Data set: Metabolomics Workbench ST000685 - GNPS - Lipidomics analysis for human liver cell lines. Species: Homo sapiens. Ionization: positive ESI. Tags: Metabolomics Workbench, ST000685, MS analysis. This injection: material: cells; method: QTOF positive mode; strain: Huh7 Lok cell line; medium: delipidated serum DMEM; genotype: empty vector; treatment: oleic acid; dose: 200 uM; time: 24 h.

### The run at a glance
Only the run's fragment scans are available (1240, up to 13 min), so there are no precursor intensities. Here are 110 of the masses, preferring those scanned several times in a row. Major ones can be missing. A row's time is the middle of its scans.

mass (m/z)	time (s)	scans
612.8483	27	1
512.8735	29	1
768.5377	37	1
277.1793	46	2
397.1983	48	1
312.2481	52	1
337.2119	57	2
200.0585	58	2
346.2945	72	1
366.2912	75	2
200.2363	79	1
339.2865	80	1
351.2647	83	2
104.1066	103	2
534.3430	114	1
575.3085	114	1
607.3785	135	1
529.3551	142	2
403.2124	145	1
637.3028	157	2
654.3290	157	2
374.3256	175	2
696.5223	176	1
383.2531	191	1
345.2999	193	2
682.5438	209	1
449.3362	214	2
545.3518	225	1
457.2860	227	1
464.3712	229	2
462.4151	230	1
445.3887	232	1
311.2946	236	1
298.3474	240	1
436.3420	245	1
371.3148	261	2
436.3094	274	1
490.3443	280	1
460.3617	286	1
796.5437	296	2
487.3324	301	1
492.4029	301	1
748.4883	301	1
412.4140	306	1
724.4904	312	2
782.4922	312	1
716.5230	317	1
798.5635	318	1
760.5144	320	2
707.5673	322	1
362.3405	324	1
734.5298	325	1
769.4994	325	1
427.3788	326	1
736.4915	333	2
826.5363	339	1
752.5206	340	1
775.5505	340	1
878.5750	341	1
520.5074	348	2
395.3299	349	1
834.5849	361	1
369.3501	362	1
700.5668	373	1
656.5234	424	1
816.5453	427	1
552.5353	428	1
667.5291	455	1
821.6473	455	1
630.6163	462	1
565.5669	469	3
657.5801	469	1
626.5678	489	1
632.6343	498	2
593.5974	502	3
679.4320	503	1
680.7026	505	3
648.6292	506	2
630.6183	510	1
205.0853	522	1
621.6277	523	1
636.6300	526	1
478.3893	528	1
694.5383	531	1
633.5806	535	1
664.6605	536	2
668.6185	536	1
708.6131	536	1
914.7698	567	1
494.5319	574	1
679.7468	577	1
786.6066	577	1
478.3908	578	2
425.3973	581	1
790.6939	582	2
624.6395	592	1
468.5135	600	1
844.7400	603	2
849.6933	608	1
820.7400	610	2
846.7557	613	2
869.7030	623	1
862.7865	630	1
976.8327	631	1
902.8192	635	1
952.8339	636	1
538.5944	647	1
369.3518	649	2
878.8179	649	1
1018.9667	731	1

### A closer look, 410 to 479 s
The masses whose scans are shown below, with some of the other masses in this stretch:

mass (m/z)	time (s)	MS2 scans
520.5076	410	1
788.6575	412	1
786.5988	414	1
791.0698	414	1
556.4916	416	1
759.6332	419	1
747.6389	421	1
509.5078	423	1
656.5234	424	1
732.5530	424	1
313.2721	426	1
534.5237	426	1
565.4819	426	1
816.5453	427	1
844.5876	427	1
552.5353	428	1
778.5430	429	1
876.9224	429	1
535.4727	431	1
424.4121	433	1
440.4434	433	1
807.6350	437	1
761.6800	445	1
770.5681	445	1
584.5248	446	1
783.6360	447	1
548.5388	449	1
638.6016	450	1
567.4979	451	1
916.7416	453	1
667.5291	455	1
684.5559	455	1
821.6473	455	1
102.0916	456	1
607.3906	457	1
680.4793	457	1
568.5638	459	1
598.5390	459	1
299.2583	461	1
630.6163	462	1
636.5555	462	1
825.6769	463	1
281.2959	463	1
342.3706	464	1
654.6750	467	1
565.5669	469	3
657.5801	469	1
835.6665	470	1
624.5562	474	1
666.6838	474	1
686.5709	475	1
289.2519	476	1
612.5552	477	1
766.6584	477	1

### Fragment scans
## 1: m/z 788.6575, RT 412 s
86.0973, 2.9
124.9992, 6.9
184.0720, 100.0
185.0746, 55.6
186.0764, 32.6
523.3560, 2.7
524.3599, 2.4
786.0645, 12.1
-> Lipid PC O-37:1 (C45H90NO7P, [M+H]+); chains and positions are not fixed.

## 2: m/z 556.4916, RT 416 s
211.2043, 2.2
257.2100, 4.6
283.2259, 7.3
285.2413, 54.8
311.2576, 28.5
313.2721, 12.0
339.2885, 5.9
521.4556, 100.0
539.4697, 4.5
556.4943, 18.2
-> DG 14:0_16:1, C33H62O5, [M+NH4]+; diacylglycerol by its class-specific fragments. Double-bond positions are not determined.
Annotated peaks:
257.2100 C15H29O3+
283.2259 C17H31O3+
285.2413 C17H33O3+
311.2576 C19H35O3+
313.2721 C19H37O3+
339.2885 C21H39O3+
521.4556 C33H61O4+ (H2O + NH3 lost)
539.4697 C33H63O5+ (NH3 lost)
556.4943 C33H66NO5+ precursor

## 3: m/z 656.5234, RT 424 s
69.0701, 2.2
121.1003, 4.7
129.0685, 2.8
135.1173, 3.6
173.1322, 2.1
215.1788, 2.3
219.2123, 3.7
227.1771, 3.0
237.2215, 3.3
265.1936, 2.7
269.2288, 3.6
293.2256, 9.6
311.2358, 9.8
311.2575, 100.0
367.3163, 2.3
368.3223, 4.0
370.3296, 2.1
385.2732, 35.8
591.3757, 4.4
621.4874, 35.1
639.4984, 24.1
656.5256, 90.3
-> DG 16:1_22:6, C41H66O5, [M+NH4]+; diacylglycerol by its class-specific fragments.
Annotated peaks:
121.1003 C9H13+
293.2256 C22H29+
311.2358 C22H31O+
311.2575 C19H35O3+
385.2732 C25H37O3+
621.4874 C41H65O4+ (H2O + NH3 lost)
639.4984 C41H67O5+ (NH3 lost)
656.5256 C41H70NO5+ precursor

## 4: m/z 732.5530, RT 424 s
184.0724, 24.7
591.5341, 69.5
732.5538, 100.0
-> The ion is C40H79NO8P+. Confidence 0.96. Likely class: Glycerophospholipids.
Annotated peaks:
184.0724 C5H15NO4P+
591.5341 C38H71O4+ (C2H8NO4P lost)
732.5538 C40H79NO8P+ precursor

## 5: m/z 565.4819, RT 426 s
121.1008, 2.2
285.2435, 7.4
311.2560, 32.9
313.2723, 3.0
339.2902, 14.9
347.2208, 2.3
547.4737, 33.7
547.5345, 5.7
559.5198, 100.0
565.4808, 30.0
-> Ion formula probably C35H65O5+.

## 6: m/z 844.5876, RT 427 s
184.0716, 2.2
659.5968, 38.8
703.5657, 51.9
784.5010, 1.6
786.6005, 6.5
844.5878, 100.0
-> Fragments are those of a phosphatidylethanolamine. Mass fits PE 44:8, C49H82NO8P, as [M+H]+.
Annotated peaks:
659.5968 C43H79O4+ (C6H4NO4P lost)
703.5657 C47H75O4+ (C2H8NO4P lost)
844.5878 C49H83NO8P+ precursor

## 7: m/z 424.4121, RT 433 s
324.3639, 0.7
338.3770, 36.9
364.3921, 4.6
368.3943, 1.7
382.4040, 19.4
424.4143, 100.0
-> The ion is C27H54NO2+. Confidence 0.98.
Annotated peaks:
338.3770 C23H48N+ (C4H6O2 lost)
364.3921 C25H50N+ (C2H4O2 lost)
382.4040 C25H52NO+ (C2H2O lost)
424.4143 C27H54NO2+ precursor

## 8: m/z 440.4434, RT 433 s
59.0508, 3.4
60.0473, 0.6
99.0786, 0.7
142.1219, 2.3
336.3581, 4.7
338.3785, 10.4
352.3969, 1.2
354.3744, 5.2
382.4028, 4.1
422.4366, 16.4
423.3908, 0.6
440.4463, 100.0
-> Best formula C28H57NO2 as [M+H]+; not identified further.
Annotated peaks:
142.1219 C8H16NO+
338.3785 C23H48N+ (C5H10O2 lost)
354.3744 C23H48NO+ (C5H10O lost)
382.4028 C25H52NO+ (C3H6O lost)
422.4366 C28H56NO+ (H2O lost)
440.4463 C28H58NO2+ precursor

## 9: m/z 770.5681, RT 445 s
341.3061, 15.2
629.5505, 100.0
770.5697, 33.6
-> Level 3: PE 38:3 | C43H80NO8P | [M+H]+. Only the total of carbons and double bonds is known.
Annotated peaks:
341.3061 C21H41O3+
629.5505 C41H73O4+ (C2H8NO4P lost)
770.5697 C43H81NO8P+ precursor

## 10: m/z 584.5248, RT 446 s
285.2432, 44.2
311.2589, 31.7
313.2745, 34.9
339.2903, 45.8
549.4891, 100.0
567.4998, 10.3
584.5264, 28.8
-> Level 3: DG 32:1 | C35H66O5 | [M+NH4]+.
Annotated peaks:
285.2432 C17H33O3+
311.2589 C19H35O3+
313.2745 C19H37O3+
339.2903 C21H39O3+
549.4891 C35H65O4+ (H2O + NH3 lost)
567.4998 C35H67O5+ (NH3 lost)
584.5264 C35H70NO5+ precursor

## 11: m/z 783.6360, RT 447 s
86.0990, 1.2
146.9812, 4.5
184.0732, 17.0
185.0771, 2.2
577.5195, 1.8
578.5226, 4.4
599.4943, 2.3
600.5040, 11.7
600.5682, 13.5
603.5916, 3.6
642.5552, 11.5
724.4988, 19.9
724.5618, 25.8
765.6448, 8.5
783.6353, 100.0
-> Likely the lipid SM 38:0;O2 (C43H89N2O6P, [M+Na]+). Another ion of the same compound would help confirm this. Confidence 0.70.
Annotated peaks:
600.5040 C33H72NNaO4P+ (C10H17NO2 lost)
724.5618 C40H80NNaO6P+ (C3H9N lost)
783.6353 C43H89N2NaO6P+ precursor

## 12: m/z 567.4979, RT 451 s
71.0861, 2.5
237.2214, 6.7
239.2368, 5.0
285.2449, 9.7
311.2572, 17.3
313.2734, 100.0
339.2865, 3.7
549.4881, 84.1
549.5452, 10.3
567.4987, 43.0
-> Appears at about the same time as scan 10, and the two masses fit one molecule, C35H66O5, as [M+NH4]+ there and [M+H]+ here. So this ion is probably C35H67O5+.
Annotated peaks:
237.2214 C16H29O+
239.2368 C16H31O+
311.2572 C19H35O3+
313.2734 C19H37O3+
549.4881 C35H65O4+ (H2O lost)
567.4987 C35H67O5+ precursor

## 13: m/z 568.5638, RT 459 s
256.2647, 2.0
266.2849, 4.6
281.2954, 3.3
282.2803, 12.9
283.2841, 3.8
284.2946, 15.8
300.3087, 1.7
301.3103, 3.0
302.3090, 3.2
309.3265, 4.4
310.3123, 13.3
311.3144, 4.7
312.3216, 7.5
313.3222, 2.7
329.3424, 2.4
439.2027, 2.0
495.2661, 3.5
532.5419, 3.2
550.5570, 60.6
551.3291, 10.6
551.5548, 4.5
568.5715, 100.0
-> Formula candidates: C36H74NO3+ 0.94. Top candidate: [M+H]+ of C36H73NO3. If C36H74NO3+: fragment formulas: 550.5570 C36H72NO2+, 532.5419 C36H70NO+, 310.3123 C20H40NO+, 301.3103 C19H41O2+, 284.2946 C18H38NO+, 282.2803 C18H36NO+, 266.2849 C18H36N+. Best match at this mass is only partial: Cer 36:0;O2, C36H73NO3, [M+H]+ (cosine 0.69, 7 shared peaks).

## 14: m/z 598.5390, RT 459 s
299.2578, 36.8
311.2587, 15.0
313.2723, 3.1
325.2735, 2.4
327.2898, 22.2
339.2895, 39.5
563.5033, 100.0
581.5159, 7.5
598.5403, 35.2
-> diacylglycerol; DG 33:1; C36H68O5; [M+NH4]+.
Annotated peaks:
299.2578 C18H35O3+
311.2587 C19H35O3+
327.2898 C20H39O3+
339.2895 C21H39O3+
563.5033 C36H67O4+ (H2O + NH3 lost)
581.5159 C36H69O5+ (NH3 lost)
598.5403 C36H72NO5+ precursor

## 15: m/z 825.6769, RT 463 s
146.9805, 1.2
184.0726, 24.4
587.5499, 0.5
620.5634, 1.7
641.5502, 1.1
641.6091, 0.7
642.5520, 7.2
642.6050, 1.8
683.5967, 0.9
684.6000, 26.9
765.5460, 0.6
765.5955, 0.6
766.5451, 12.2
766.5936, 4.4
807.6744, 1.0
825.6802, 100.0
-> The ion is C48H94N2O6P+.

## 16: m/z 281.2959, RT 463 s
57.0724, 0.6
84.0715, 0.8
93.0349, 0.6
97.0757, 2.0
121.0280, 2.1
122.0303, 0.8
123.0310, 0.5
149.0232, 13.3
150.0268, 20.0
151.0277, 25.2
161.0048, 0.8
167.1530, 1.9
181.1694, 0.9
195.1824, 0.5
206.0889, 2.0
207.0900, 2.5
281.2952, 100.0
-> Ion formula probably C18H37N2+.

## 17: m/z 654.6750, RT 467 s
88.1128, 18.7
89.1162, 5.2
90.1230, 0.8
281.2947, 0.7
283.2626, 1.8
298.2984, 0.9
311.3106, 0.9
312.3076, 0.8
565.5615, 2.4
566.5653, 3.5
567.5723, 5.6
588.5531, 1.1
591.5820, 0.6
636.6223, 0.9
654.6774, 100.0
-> Low-mass fragments fit 88.1128 C5H14N+. Formula candidates: C42H88NO3+ 0.49.

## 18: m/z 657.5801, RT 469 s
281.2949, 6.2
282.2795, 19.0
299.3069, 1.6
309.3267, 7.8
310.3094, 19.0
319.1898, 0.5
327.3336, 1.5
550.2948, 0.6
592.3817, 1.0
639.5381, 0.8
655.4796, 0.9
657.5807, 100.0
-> Formula candidates: C38H77N2O6+ 0.24.

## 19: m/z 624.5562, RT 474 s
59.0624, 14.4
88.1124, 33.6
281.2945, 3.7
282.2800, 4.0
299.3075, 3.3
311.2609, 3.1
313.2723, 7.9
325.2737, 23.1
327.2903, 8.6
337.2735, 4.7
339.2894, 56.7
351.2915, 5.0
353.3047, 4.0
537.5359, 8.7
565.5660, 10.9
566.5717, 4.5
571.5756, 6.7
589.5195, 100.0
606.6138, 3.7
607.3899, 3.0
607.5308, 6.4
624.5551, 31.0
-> The ion is C38H74NO5+. Confidence 0.99. Likely class: Glycerolipids.
Annotated peaks:
313.2723 C19H37O3+
325.2737 C20H37O3+
327.2903 C20H39O3+
337.2735 C21H37O3+
339.2894 C21H39O3+
351.2915 C22H39O3+
589.5195 C38H69O4+ (H2O + NH3 lost)
607.5308 C38H71O5+ (NH3 lost)
624.5551 C38H74NO5+ precursor

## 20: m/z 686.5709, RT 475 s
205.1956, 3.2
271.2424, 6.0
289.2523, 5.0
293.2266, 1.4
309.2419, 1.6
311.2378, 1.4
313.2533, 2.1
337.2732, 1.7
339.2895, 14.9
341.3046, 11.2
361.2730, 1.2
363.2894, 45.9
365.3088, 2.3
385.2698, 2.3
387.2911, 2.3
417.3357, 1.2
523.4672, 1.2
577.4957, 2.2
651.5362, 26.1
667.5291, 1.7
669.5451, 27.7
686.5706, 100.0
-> Lipid: DG 20:3_20:3 (C43H72O5, [M+NH4]+).
Annotated peaks:
205.1956 C15H25+
271.2424 C20H31+
289.2523 C20H33O+
313.2533 C22H33O+
339.2895 C21H39O3+
341.3046 C21H41O3+
363.2894 C23H39O3+
387.2911 C25H39O3+
577.4957 C40H65O2+
651.5362 C43H71O4+ (H2O + NH3 lost)
669.5451 C43H73O5+ (NH3 lost)
686.5706 C43H76NO5+ precursor

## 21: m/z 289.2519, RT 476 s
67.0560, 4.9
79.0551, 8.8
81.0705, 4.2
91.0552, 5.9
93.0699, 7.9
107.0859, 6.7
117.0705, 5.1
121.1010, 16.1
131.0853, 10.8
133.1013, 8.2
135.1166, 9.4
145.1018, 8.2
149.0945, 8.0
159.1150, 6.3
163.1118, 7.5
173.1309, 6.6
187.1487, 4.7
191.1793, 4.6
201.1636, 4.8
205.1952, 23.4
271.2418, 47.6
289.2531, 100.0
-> The ion is C20H33O+. Confidence 1.00.
Annotated peaks:
79.0551 C6H7+
81.0705 C6H9+
91.0552 C7H7+ (C13H26O lost)
93.0699 C7H9+ (C13H24O lost)
107.0859 C8H11+ (C12H22O lost)
117.0705 C9H9+ (C11H24O lost)
121.1010 C9H13+ (C11H20O lost)
131.0853 C10H11+ (C10H22O lost)
133.1013 C10H13+ (C10H20O lost)
135.1166 C10H15+ (C10H18O lost)
145.1018 C11H13+ (C9H20O lost)
163.1118 C11H15O+ (C9H18 lost)
173.1309 C13H17+ (C7H16O lost)
187.1487 C14H19+ (C6H14O lost)
191.1793 C14H23+ (C6H10O lost)
201.1636 C15H21+ (C5H12O lost)
205.1952 C15H25+ (C5H8O lost)
271.2418 C20H31+ (H2O lost)
289.2531 C20H33O+ precursor

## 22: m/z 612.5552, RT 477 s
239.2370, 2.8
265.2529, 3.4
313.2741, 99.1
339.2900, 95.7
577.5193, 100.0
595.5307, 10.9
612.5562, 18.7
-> Lipid: DG 16:0_18:1 (C37H70O5, [M+NH4]+). Double-bond positions are not determined.
Annotated peaks:
313.2741 C19H37O3+
339.2900 C21H39O3+
577.5193 C37H69O4+ (H2O + NH3 lost)
595.5307 C37H71O5+ (NH3 lost)
612.5562 C37H74NO5+ precursor

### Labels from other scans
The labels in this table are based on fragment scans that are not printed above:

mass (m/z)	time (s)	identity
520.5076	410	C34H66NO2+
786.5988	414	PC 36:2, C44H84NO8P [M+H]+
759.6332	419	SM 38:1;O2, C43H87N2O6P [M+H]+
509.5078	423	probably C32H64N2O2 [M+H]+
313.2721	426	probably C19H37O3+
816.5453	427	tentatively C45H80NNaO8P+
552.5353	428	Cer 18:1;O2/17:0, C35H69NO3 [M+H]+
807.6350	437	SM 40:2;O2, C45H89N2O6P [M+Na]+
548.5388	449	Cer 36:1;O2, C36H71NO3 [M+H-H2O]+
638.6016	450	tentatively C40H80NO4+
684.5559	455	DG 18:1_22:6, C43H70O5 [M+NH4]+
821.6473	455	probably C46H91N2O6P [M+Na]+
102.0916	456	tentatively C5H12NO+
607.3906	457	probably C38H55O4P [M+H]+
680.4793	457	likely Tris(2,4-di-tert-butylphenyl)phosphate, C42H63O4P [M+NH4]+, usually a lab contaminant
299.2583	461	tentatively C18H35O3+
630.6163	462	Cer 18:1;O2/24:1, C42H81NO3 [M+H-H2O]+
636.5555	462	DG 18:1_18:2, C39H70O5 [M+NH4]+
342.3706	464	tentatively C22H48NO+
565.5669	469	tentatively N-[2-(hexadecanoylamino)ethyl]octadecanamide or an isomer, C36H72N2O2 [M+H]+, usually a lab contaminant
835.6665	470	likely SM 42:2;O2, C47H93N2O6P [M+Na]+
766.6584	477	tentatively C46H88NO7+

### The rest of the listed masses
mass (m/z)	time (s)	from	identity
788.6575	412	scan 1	likely PC O-37:1, C45H90NO7P [M+H]+
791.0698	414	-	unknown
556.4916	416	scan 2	DG 14:0_16:1, C33H62O5 [M+NH4]+
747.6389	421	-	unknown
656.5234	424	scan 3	DG 16:1_22:6, C41H66O5 [M+NH4]+
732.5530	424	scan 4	C40H79NO8P+
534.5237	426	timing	probably [M+H-H2O]+ of the molecule that gives 552.5353 (Cer 18:1;O2/17:0)
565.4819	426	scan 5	tentatively C35H65O5+
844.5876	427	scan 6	PE 44:8, C49H82NO8P [M+H]+
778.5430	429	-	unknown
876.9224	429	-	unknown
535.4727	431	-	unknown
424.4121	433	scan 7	C27H54NO2+
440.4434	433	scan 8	probably C28H57NO2 [M+H]+
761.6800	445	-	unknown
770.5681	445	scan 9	PE 38:3, C43H80NO8P [M+H]+
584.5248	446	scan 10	DG 32:1, C35H66O5 [M+NH4]+
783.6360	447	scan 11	likely SM 38:0;O2, C43H89N2O6P [M+Na]+
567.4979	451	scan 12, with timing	probably [M+H]+ of the molecule that gives 584.5248 (DG 32:1)
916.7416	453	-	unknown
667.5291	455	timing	probably [M+H]+ of the molecule that gives 684.5559 (DG 18:1_22:6)
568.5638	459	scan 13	unknown
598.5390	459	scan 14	DG 33:1, C36H68O5 [M+NH4]+
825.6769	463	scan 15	probably C48H94N2O6P+
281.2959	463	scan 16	tentatively C18H37N2+
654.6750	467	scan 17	unknown
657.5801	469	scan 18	unknown
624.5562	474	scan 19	C38H74NO5+
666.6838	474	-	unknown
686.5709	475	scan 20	DG 20:3_20:3, C43H72O5 [M+NH4]+
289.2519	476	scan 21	C20H33O+
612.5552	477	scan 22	DG 16:0_18:1, C37H70O5 [M+NH4]+

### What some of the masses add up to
- At 428 s, 2 masses probably come from one molecule, Cer 18:1;O2/17:0 (C35H69NO3): 552.5353 [M+H]+ and 534.5237 [M+H-H2O]+.
- At 446 s, 2 masses probably come from one molecule, DG 32:1 (C35H66O5): 584.5248 [M+NH4]+ and 567.4979 [M+H]+.
- At 455 s, 2 masses probably come from one molecule, DG 18:1_22:6 (C43H70O5): 684.5559 [M+NH4]+ and 667.5291 [M+H]+.